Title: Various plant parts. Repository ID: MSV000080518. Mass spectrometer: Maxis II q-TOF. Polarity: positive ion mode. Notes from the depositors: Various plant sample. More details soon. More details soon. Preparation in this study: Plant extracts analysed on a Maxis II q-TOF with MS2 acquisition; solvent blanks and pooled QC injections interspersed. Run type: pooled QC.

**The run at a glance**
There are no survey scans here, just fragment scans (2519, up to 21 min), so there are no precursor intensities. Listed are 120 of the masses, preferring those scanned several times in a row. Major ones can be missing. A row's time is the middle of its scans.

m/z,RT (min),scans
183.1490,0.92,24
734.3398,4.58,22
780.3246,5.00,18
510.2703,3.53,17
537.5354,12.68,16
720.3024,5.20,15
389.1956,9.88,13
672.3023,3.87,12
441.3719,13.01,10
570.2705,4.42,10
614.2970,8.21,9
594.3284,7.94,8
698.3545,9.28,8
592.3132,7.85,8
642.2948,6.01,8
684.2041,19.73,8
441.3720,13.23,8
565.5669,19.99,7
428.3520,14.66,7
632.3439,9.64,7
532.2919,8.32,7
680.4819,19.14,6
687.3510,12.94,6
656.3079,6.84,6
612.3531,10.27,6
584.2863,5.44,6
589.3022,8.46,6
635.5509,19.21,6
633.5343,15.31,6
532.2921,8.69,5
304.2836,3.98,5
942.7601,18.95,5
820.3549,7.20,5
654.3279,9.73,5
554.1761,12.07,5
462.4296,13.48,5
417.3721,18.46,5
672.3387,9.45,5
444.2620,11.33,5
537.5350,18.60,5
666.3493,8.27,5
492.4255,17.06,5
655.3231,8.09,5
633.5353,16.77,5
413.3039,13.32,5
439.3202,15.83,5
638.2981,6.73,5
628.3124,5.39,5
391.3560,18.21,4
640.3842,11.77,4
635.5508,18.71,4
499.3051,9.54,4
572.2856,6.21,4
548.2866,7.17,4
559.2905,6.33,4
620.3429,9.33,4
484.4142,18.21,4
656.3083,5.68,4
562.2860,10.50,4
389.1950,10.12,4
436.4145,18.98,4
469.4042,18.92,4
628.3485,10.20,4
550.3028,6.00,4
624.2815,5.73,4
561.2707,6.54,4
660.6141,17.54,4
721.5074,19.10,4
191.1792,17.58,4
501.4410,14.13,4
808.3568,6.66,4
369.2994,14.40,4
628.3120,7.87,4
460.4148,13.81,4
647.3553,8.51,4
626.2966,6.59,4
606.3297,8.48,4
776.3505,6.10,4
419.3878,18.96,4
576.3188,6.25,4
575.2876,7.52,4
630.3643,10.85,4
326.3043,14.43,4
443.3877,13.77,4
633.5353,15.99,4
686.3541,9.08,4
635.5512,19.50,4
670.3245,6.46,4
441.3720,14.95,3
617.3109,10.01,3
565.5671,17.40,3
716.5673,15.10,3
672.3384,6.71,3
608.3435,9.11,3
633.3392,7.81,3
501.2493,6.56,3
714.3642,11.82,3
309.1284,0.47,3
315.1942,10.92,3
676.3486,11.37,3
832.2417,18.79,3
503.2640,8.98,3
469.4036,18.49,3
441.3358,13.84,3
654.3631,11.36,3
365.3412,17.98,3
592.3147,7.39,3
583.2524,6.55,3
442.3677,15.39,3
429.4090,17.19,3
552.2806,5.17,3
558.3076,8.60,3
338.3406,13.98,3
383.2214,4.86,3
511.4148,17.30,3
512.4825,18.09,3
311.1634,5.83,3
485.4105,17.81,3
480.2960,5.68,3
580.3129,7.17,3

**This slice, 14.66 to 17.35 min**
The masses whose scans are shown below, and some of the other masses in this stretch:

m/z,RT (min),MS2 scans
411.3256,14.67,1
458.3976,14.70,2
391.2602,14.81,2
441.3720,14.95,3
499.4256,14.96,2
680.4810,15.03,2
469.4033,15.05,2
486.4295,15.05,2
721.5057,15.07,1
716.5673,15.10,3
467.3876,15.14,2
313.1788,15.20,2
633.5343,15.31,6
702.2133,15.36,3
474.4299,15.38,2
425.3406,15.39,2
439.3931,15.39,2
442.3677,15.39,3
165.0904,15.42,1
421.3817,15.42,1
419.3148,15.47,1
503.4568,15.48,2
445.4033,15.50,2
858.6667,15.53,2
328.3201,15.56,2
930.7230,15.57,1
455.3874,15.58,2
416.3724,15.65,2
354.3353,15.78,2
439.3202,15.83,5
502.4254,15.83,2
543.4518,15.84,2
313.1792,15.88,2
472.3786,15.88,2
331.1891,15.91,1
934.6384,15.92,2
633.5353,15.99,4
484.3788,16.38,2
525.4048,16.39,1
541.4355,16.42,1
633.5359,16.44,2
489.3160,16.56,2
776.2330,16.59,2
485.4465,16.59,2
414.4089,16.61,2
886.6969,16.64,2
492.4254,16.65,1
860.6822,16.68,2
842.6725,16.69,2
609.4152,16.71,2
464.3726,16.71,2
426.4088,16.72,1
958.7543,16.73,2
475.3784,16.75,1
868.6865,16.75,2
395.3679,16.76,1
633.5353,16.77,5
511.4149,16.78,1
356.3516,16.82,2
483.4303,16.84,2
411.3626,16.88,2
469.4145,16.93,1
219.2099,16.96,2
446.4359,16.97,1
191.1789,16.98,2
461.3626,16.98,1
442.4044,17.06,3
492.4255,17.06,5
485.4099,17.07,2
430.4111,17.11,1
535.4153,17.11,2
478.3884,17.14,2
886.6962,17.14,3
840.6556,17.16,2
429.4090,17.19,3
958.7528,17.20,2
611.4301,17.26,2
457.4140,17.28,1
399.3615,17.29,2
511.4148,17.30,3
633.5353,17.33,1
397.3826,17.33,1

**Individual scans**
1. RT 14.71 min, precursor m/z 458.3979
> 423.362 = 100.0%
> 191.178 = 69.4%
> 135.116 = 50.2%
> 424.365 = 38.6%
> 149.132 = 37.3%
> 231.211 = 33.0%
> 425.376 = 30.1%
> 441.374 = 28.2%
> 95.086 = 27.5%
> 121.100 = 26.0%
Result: Likely formula C30H48O2 ([M+NH4]+, ion C30H52NO2+). (p = 0.97). Likely class: Prenol lipids.
Peak formulas, by exact mass: 95.086 = C7H11+; 121.100 = C9H13+; 135.116 = C10H15+; 149.132 = C11H17+; 191.178 = C14H23+; 231.211 = C17H27+; 423.362 = C30H47O+; 441.374 = C30H49O2+

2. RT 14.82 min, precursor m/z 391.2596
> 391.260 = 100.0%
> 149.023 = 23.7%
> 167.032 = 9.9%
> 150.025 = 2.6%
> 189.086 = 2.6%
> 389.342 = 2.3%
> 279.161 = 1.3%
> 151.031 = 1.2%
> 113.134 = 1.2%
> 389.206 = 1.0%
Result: Tentative composition C25H36NaO2+. This ion alone may not settle the call.

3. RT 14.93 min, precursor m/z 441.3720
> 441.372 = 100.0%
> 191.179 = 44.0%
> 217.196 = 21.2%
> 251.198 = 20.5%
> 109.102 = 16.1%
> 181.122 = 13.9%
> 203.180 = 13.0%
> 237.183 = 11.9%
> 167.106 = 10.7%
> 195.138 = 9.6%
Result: The ion is C30H49O2+. (p = 1.00).
Peak formulas, by exact mass: 109.102 = C8H13+; 167.106 = C10H15O2+; 181.122 = C11H17O2+; 191.179 = C14H23+; 195.138 = C12H19O2+; 203.180 = C15H23+; 217.196 = C16H25+; 237.183 = C15H25O2+; 251.198 = C16H27O2+; 441.372 = C30H49O2+ precursor

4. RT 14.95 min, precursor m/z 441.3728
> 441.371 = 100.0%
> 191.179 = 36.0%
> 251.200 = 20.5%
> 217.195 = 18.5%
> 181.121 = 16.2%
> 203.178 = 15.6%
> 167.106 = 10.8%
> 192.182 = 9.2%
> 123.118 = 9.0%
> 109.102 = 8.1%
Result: The ion is C30H49O2+. (p = 1.00).
Peak formulas, by exact mass: 109.102 = C8H13+; 123.118 = C9H15+; 167.106 = C10H15O2+; 181.121 = C11H17O2+; 191.179 = C14H23+; 203.178 = C15H23+; 217.195 = C16H25+; 251.200 = C16H27O2+; 441.371 = C30H49O2+ precursor

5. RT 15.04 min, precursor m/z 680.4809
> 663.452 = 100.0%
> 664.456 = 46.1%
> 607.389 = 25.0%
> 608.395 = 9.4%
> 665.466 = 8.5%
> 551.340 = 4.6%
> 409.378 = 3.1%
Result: Tentatively Tris(2,4-di-tert-butylphenyl)phosphate, CC(C)(C)c1ccc(OP(=O)(Oc2ccc(C(C)(C)C)cc2C(C)(C)C)Oc2ccc(C(C)(C)C)cc2C(C)(C)C)c(C(C)(C)C)c1 (C42H63O4P, [M+NH4]+). (p = 0.66).
Candidates for C42H63O4P [M+NH4]+, with the chance of each: 0.66 Tris(2,4-di-tert-butylphenyl)phosphate, CC(C)(C)c1ccc(OP(=O)(Oc2ccc(C(C)(C)C)cc2C(C)(C)C)Oc2ccc(C(C)(C)C)cc2C(C)(C)C)c(C(C)(C)C)c1; 0.34 something else
Peak formulas, by exact mass: 607.389 = C38H56O4P+; 663.452 = C42H64O4P+

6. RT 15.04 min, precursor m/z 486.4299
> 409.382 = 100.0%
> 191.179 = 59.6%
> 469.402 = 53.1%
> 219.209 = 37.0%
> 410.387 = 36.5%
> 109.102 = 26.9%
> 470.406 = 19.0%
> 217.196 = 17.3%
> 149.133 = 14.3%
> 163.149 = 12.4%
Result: Likely formula C32H52O2 ([M+NH4]+, ion C32H56NO2+). (p = 0.92). Likely class: Prenol lipids.
Candidates for C32H52O2 [M+NH4]+, with the chance of each: 0.19 lupeol acetate, C=C(C)C1CCC2(C)CCC3(C)C(CCC4C5(C)CCC(OC(C)=O)C(C)(C)C5CCC43C)C12; 0.12 taraxasterol acetate, C=C1CCC2(C)CCC3(C)C(CCC4C5(C)CCC(OC(C)=O)C(C)(C)C5CCC43C)C2C1C; 0.09 Germanicol acetate, CC(=O)OC1CCC2(C)C(CCC3(C)C2CCC2C4=CC(C)(C)CCC4(C)CCC23C)C1(C)C; 0.60 something else
Peak formulas, by exact mass: 109.102 = C8H13+; 149.133 = C11H17+; 163.149 = C12H19+; 191.179 = C14H23+; 217.196 = C16H25+; 219.209 = C16H27+; 409.382 = C30H49+; 469.402 = C32H53O2+

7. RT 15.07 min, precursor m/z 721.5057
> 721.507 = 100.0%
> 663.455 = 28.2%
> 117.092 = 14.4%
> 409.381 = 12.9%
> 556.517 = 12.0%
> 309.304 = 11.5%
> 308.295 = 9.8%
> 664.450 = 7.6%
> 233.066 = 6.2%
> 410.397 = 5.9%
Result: Small ions: 117.092 C6H13O2+. No formula scored well. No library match.

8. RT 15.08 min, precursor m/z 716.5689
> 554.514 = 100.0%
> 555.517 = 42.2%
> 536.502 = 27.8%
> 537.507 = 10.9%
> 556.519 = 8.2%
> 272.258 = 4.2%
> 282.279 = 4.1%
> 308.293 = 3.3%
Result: Lipid HexCer 34:0;O4 (C40H79NO10, [M+H-H2O]+); chains and positions are not fixed. (p = 0.97).
Peak formulas, by exact mass: 272.258 = C16H34NO2+; 282.279 = C18H36NO+; 536.502 = C34H66NO3+; 554.514 = C34H68NO4+

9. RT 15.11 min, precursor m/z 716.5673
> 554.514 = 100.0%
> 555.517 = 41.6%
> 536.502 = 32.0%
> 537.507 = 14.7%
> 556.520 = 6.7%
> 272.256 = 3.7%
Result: Lipid HexCer 34:0;O4 (C40H79NO10, [M+H-H2O]+); chains and positions are not fixed. (p = 0.97).
Peak formulas, by exact mass: 536.502 = C34H66NO3+; 554.514 = C34H68NO4+

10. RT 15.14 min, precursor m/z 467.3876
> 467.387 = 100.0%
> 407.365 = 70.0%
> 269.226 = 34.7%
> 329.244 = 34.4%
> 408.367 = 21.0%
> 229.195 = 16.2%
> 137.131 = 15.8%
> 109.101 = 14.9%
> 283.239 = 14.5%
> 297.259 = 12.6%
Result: The ion is C32H51O2+. (p = 0.94).
Peak formulas, by exact mass: 109.101 = C8H13+; 137.131 = C10H17+; 229.195 = C17H25+; 269.226 = C20H29+; 283.239 = C21H31+; 297.259 = C22H33+; 329.244 = C22H33O2+; 407.365 = C30H47+; 467.387 = C32H51O2+ precursor

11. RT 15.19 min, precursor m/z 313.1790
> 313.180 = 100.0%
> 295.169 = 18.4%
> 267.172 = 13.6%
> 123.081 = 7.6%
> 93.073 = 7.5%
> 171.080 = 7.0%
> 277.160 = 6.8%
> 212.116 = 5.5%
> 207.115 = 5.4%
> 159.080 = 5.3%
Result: The ion is C20H25O3+. (p = 0.93).
Peak formulas, by exact mass: 123.081 = C8H11O+; 159.080 = C11H11O+; 171.080 = C12H11O+; 207.115 = C16H15+; 267.172 = C19H23O+; 277.160 = C20H21O+; 295.169 = C20H23O2+; 313.180 = C20H25O3+ precursor

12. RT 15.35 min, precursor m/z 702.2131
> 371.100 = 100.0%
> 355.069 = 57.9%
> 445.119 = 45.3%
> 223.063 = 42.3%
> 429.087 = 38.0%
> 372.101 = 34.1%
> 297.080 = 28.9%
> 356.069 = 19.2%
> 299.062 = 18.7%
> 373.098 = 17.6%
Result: Reads as siloxane background ion. (p = 0.95)

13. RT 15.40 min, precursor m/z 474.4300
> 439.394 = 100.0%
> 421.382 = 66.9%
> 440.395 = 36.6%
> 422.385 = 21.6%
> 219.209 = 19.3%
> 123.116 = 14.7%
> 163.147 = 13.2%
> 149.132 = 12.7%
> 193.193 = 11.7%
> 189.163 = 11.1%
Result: Likely formula C31H52O2 ([M+NH4]+, ion C31H56NO2+). (p = 0.99).
Peak formulas, by exact mass: 123.116 = C9H15+; 149.132 = C11H17+; 163.147 = C12H19+; 189.163 = C14H21+; 193.193 = C14H25+; 219.209 = C16H27+; 421.382 = C31H49+; 439.394 = C31H51O+

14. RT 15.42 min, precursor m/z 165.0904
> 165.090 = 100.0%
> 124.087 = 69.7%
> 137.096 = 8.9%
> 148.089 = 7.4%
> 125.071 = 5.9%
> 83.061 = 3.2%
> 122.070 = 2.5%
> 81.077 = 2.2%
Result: Likely formula C10H12O2 ([M+H]+, ion C10H13O2+). A better scan would help confirm this. (p = 0.74).
Candidates for C10H12O2 [M+H]+, with the chance of each: 0.29 Duroquinone, CC1=C(C)C(=O)C(C)=C(C)C1=O; 0.71 something else
Peak formulas, by exact mass: 137.096 = C9H13O+; 165.090 = C10H13O2+ precursor

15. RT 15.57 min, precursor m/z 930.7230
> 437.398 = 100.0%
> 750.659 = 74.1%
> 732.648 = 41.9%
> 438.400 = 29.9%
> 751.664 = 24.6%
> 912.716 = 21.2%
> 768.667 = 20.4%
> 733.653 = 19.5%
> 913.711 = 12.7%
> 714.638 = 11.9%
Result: Mass differences fit H2O to 912.716, C6H10O5 to 768.667, C6H12O6 to 750.659. No formula scored well. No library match.

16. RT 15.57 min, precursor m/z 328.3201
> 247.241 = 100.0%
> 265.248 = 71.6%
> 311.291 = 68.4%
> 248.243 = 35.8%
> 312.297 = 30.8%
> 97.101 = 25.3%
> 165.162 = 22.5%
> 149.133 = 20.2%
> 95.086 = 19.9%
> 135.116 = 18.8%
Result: A weak lead: FA 18:1 ethyl ester, C20H38O2, [M+NH4]+. (p = 0.67).
Peak formulas, by exact mass: 95.086 = C7H11+; 97.101 = C7H13+; 135.116 = C10H15+; 149.133 = C11H17+; 165.162 = C12H21+; 247.241 = C18H31+; 311.291 = C20H39O2+

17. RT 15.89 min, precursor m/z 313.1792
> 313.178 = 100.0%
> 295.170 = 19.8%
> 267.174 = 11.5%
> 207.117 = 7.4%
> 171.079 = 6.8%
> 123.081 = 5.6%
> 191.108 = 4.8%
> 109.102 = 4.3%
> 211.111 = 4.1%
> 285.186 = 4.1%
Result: The ion is C20H25O3+. A better scan would help confirm this. (p = 0.94).
Peak formulas, by exact mass: 109.102 = C8H13+; 123.081 = C8H11O+; 171.079 = C12H11O+; 191.108 = C12H15O2+; 207.117 = C16H15+; 211.111 = C15H15O+; 267.174 = C19H23O+; 285.186 = C19H25O2+; 295.170 = C20H23O2+; 313.178 = C20H25O3+ precursor

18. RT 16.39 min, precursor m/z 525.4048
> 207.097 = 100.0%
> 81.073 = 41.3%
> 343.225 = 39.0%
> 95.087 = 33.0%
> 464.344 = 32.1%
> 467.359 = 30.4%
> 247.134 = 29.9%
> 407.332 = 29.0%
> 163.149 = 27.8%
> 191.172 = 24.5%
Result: The ion is C33H53N2O3+. This ion alone may not settle the call. (p = 0.97).
Peak formulas, by exact mass: 95.087 = C7H11+; 163.149 = C12H19+; 247.134 = C15H19O3+; 343.225 = C22H31O3+; 407.332 = C29H43O+; 467.359 = C30H47N2O2+

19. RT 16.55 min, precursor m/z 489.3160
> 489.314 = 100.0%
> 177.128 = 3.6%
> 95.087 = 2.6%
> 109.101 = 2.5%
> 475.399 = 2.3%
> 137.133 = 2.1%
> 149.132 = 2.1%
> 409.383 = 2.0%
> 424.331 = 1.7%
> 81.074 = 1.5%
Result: Small ions: 137.133 C10H17+, 95.087 C7H11+. No formula scored well. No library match.

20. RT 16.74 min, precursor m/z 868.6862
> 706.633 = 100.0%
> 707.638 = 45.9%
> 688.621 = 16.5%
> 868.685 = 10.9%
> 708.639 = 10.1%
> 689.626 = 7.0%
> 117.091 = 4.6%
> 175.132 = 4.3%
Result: Mass differences fit C6H10O5 to 706.633, C6H12O6 to 688.621. No formula scored well. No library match.

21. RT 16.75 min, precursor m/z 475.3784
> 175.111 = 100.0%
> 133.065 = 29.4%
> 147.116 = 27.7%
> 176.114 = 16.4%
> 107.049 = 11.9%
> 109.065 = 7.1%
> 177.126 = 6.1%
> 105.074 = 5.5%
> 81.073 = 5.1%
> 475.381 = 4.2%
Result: Likely formula C28H52O4 ([M+Na]+, ion C28H52NaO4+). This ion alone may not settle the call. (p = 0.77).
Peak formulas, by exact mass: 107.049 = C7H7O+; 109.065 = C7H9O+; 133.065 = C9H9O+

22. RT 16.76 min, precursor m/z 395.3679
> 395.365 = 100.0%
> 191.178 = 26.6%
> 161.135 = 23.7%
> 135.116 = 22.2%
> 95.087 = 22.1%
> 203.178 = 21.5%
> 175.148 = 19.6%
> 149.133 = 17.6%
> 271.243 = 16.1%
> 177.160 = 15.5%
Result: Tentative composition C29H47+. (p = 0.84).
Candidates for C29H46 [M+H]+, with the chance of each: 0.13 C=C(C)C1CCC2(C)CCC3C(CCC4C3(C)CCC3C(C)(C)C=CCC34C)C12; 0.09 CC1=CCCC2(C)C1CCC1(C)C2CC=C2C3CC(C)(C)CCC3(C)CCC21C; 0.07 C=C1CC2CC3C4CCCC(C)(C)C4CCC3(C)C3(C)CCC4(C)CCC1C4C23; 0.71 something else
Peak formulas, by exact mass: 95.087 = C7H11+; 135.116 = C10H15+; 149.133 = C11H17+; 175.148 = C13H19+; 191.178 = C14H23+; 203.178 = C15H23+; 271.243 = C20H31+; 395.365 = C29H47+ precursor

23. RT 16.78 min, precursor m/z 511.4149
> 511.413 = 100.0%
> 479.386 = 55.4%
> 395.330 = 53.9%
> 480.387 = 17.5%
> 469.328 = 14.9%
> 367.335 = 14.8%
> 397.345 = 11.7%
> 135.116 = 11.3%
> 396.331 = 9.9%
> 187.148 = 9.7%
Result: Mass differences fit CH4O to 479.386. No formula scored well. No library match.

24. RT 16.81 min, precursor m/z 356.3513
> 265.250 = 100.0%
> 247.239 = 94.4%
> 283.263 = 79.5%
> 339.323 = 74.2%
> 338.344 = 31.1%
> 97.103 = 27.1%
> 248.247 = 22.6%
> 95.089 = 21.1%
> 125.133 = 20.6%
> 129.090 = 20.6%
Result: The ion is C22H46NO2+. (p = 0.98).
Peak formulas, by exact mass: 97.103 = C7H13+; 125.133 = C9H17+; 129.090 = C7H13O2+; 283.263 = C18H35O2+; 338.344 = C22H44NO+; 339.323 = C22H43O2+

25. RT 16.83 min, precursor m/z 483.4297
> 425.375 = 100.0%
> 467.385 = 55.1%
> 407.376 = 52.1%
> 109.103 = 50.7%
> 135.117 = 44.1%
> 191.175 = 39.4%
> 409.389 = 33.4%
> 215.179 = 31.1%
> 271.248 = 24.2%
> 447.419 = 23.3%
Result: Tentative composition C32H55N2O+. This ion alone may not settle the call. Much of the strong signal is not assigned to this ion.

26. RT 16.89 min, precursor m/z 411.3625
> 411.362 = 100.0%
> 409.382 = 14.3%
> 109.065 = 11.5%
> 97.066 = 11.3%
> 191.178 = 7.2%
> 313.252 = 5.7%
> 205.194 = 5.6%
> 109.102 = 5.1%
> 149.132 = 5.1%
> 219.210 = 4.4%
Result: Likely formula C29H46O ([M+H]+, ion C29H47O+). (p = 0.99). Likely class: Steroids and steroid derivatives.
Peak formulas, by exact mass: 97.066 = C6H9O+; 109.065 = C7H9O+; 109.102 = C8H13+; 149.132 = C11H17+; 191.178 = C14H23+; 205.194 = C15H25+; 219.210 = C16H27+; 313.252 = C22H33O+; 411.362 = C29H47O+ precursor

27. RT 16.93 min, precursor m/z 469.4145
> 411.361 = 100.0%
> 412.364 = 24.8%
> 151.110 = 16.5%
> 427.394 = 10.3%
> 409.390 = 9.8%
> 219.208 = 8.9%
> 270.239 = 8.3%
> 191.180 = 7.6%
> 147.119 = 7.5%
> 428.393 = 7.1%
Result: Tentative composition C31H53N2O+. This ion alone may not settle the call. (p = 0.51).
Peak formulas, by exact mass: 151.110 = C10H15O+; 191.180 = C14H23+; 219.208 = C16H27+; 411.361 = C29H47O+; 427.394 = C30H51O+; 428.393 = C29H50NO+

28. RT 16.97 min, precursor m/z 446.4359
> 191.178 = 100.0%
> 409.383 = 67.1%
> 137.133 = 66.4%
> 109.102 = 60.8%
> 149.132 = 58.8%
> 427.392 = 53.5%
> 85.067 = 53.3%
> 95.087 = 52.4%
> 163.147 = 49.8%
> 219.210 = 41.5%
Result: Likely formula C30H52O ([M+NH4]+, ion C30H56NO+). (p = 0.82).
Peak formulas, by exact mass: 109.102 = C8H13+; 137.133 = C10H17+; 149.132 = C11H17+; 163.147 = C12H19+; 191.178 = C14H23+; 219.210 = C16H27+

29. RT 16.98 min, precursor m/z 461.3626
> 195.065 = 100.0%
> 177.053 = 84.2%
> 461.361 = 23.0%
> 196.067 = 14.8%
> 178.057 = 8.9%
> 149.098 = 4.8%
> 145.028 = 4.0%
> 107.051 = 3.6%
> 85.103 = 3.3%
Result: [M+H]+ of C29H48O4; a weak lead is nonadecyl (E)-3-(4-hydroxy-3-methoxyphenyl)prop-2-enoate, CCCCCCCCCCCCCCCCCCCOC(=O)C=Cc1ccc(O)c(OC)c1 or something close to it. (p = 0.60). Likely class: Cinnamic acids and derivatives.
Peak formulas, by exact mass: 145.028 = C9H5O2+; 177.053 = C10H9O3+; 195.065 = C10H11O4+; 461.361 = C29H49O4+ precursor

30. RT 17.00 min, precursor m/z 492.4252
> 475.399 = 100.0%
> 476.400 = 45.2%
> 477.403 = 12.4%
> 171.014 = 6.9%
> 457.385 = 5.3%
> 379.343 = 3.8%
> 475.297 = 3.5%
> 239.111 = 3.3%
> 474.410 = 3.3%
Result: Mass differences fit NH3 to 475.399. No formula scored well. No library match.

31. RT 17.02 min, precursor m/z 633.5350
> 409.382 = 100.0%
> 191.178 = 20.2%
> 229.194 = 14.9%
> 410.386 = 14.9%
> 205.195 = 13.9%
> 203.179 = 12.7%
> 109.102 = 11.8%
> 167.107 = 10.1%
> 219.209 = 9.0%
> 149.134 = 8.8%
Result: Small ions: 149.134 C11H17+, 109.102 C8H13+. Formula candidates: C42H69N2O2+, score 0.18. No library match.

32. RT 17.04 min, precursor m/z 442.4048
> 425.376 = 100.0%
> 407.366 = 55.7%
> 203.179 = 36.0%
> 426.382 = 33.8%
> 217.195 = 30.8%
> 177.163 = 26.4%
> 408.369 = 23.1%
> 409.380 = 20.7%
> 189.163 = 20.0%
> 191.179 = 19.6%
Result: Tentative composition C30H52NO+. This ion alone may not settle the call. (p = 0.81).
Peak formulas, by exact mass: 177.163 = C13H21+; 189.163 = C14H21+; 191.179 = C14H23+; 203.179 = C15H23+; 217.195 = C16H25+; 407.366 = C30H47+; 425.376 = C30H49O+

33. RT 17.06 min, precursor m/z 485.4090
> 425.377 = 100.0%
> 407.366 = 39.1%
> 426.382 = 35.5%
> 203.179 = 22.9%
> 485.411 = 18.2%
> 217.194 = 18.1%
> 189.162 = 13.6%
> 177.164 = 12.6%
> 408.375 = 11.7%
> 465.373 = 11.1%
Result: Formula candidates: C31H53N2O2+, score 0.32. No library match.

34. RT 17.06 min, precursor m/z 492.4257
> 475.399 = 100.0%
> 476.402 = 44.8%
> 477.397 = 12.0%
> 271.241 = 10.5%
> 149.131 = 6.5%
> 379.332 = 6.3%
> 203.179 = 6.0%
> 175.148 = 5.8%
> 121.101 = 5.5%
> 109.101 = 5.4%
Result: Mass differences fit NH3 to 475.399. No formula scored well. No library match.

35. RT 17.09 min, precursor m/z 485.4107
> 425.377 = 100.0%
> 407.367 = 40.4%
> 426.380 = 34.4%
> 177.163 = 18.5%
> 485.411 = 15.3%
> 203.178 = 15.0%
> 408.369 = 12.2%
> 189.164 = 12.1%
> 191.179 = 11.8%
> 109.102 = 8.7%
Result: Mass differences fit C6H6 to 407.367. Small ions: 109.102 C8H13+. Formula candidates: C31H53N2O2+, score 0.47. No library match.

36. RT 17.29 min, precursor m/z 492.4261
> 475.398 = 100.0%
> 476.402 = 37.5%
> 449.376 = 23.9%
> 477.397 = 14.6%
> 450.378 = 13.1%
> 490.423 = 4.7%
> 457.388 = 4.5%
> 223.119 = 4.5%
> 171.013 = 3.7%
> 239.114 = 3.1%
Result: Mass differences fit NH3 to 475.398, C3H6 to 450.378. Formula candidates: C27H58NO6+, score 0.85. Assuming C27H58NO6+: assigned product ions: 475.398 C27H55O6+, 457.388 C27H53O5+, 450.378 C24H52NO6+, 223.119 C9H19O6+. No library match.

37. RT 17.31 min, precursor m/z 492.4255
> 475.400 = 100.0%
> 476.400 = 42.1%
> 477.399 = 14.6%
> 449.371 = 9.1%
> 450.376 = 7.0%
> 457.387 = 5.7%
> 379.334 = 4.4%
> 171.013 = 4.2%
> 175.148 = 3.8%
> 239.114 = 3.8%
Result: Mass differences fit NH3 to 475.400. No formula scored well. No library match.

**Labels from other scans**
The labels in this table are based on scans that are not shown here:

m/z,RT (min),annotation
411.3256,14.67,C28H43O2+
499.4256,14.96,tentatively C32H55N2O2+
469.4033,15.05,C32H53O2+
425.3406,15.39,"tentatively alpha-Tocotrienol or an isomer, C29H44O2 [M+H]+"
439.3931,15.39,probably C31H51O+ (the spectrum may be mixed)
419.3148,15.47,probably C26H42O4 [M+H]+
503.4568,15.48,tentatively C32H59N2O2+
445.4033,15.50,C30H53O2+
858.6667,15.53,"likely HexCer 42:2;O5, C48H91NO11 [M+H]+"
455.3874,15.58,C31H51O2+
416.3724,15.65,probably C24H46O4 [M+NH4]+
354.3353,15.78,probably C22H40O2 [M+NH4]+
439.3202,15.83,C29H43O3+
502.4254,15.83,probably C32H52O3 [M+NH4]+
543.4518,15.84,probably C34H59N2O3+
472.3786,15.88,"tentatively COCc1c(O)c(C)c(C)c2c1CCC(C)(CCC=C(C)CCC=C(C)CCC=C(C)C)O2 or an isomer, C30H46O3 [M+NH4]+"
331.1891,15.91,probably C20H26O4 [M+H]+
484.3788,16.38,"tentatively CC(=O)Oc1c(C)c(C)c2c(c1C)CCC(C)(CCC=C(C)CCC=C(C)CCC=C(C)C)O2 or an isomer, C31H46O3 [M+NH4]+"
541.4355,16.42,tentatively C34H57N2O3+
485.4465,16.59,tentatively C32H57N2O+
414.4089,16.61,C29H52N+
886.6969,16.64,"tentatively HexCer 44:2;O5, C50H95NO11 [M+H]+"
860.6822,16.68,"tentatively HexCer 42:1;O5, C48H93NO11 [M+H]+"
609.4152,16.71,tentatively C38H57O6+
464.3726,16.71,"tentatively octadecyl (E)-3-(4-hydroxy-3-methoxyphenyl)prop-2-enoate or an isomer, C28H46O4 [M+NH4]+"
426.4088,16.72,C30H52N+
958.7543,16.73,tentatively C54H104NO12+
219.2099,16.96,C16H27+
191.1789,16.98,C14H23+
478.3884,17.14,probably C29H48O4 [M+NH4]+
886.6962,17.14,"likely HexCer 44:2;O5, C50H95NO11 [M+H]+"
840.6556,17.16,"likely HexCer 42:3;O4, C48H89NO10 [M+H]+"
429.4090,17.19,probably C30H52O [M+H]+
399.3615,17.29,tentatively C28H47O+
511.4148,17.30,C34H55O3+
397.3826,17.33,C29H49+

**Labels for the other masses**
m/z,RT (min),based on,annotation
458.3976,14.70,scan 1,probably C30H48O2 [M+NH4]+
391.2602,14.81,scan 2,tentatively C25H36NaO2+
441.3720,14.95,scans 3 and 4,C30H49O2+
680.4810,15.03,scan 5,"tentatively Tris(2,4-di-tert-butylphenyl)phosphate, C42H63O4P [M+NH4]+, usually a lab contaminant"
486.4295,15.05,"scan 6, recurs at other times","probably C32H52O2 [M+NH4]+ (perhaps background, or a peak's tail)"
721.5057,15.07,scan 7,unlabelled
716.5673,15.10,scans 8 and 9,"HexCer 34:0;O4, C40H79NO10 [M+H-H2O]+"
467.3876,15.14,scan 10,C32H51O2+
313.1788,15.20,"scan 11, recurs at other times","C20H25O3+ (perhaps background, or a peak's tail)"
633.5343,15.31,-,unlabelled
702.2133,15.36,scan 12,probably a siloxane background ion
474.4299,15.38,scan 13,probably C31H52O2 [M+NH4]+
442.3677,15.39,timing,probably [M+NH4]+ of the molecule that gives 425.3406 (tentatively alpha-Tocotrienol or an isomer)
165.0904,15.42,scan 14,probably C10H12O2 [M+H]+
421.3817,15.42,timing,probably [M+H-2H2O]+ of the molecule that gives 474.4299 (C31H52O2)
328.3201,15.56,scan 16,"tentatively FA 18:1 ethyl ester, C20H38O2 [M+NH4]+"
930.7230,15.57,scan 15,unlabelled
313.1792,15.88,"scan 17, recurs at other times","probably C20H25O3+ (perhaps background, or a peak's tail)"
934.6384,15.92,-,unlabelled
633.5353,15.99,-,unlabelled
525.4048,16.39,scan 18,probably C33H53N2O3+
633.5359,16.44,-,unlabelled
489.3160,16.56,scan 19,unlabelled
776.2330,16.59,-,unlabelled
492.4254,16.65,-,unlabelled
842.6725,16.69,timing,probably [M+H-H2O]+ of the molecule that gives 860.6822 (tentatively HexCer 42:1;O5)
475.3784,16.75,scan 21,probably C28H52O4 [M+Na]+
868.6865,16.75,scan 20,unlabelled
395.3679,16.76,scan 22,tentatively C29H47+
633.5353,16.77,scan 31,unlabelled
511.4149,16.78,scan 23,unlabelled
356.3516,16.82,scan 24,C22H46NO2+
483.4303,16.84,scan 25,tentatively C32H55N2O+ (the spectrum may be mixed)
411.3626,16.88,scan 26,probably C29H46O [M+H]+
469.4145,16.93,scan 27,tentatively C31H53N2O+
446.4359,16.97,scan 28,probably C30H52O [M+NH4]+
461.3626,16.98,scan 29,"tentatively nonadecyl (E)-3-(4-hydroxy-3-methoxyphenyl)prop-2-enoate or an isomer, C29H48O4 [M+H]+"
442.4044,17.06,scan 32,tentatively C30H52NO+
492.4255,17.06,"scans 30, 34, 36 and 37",unlabelled
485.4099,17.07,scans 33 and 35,unlabelled
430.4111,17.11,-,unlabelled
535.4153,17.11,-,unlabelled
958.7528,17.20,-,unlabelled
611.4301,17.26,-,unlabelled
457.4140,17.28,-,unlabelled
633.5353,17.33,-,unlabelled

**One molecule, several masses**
- At 15.38 min, 2 masses probably come from one molecule, C31H52O2: 474.4299 [M+NH4]+ and 421.3817 [M+H-2H2O]+.
- At 15.39 min, 2 masses probably come from one molecule, tentatively alpha-Tocotrienol or an isomer (C29H44O2): 425.3406 [M+H]+ and 442.3677 [M+NH4]+.
- At 16.68 min, 2 masses probably come from one molecule, tentatively HexCer 42:1;O5 (C48H93NO11): 860.6822 [M+H]+ and 842.6725 [M+H-H2O]+.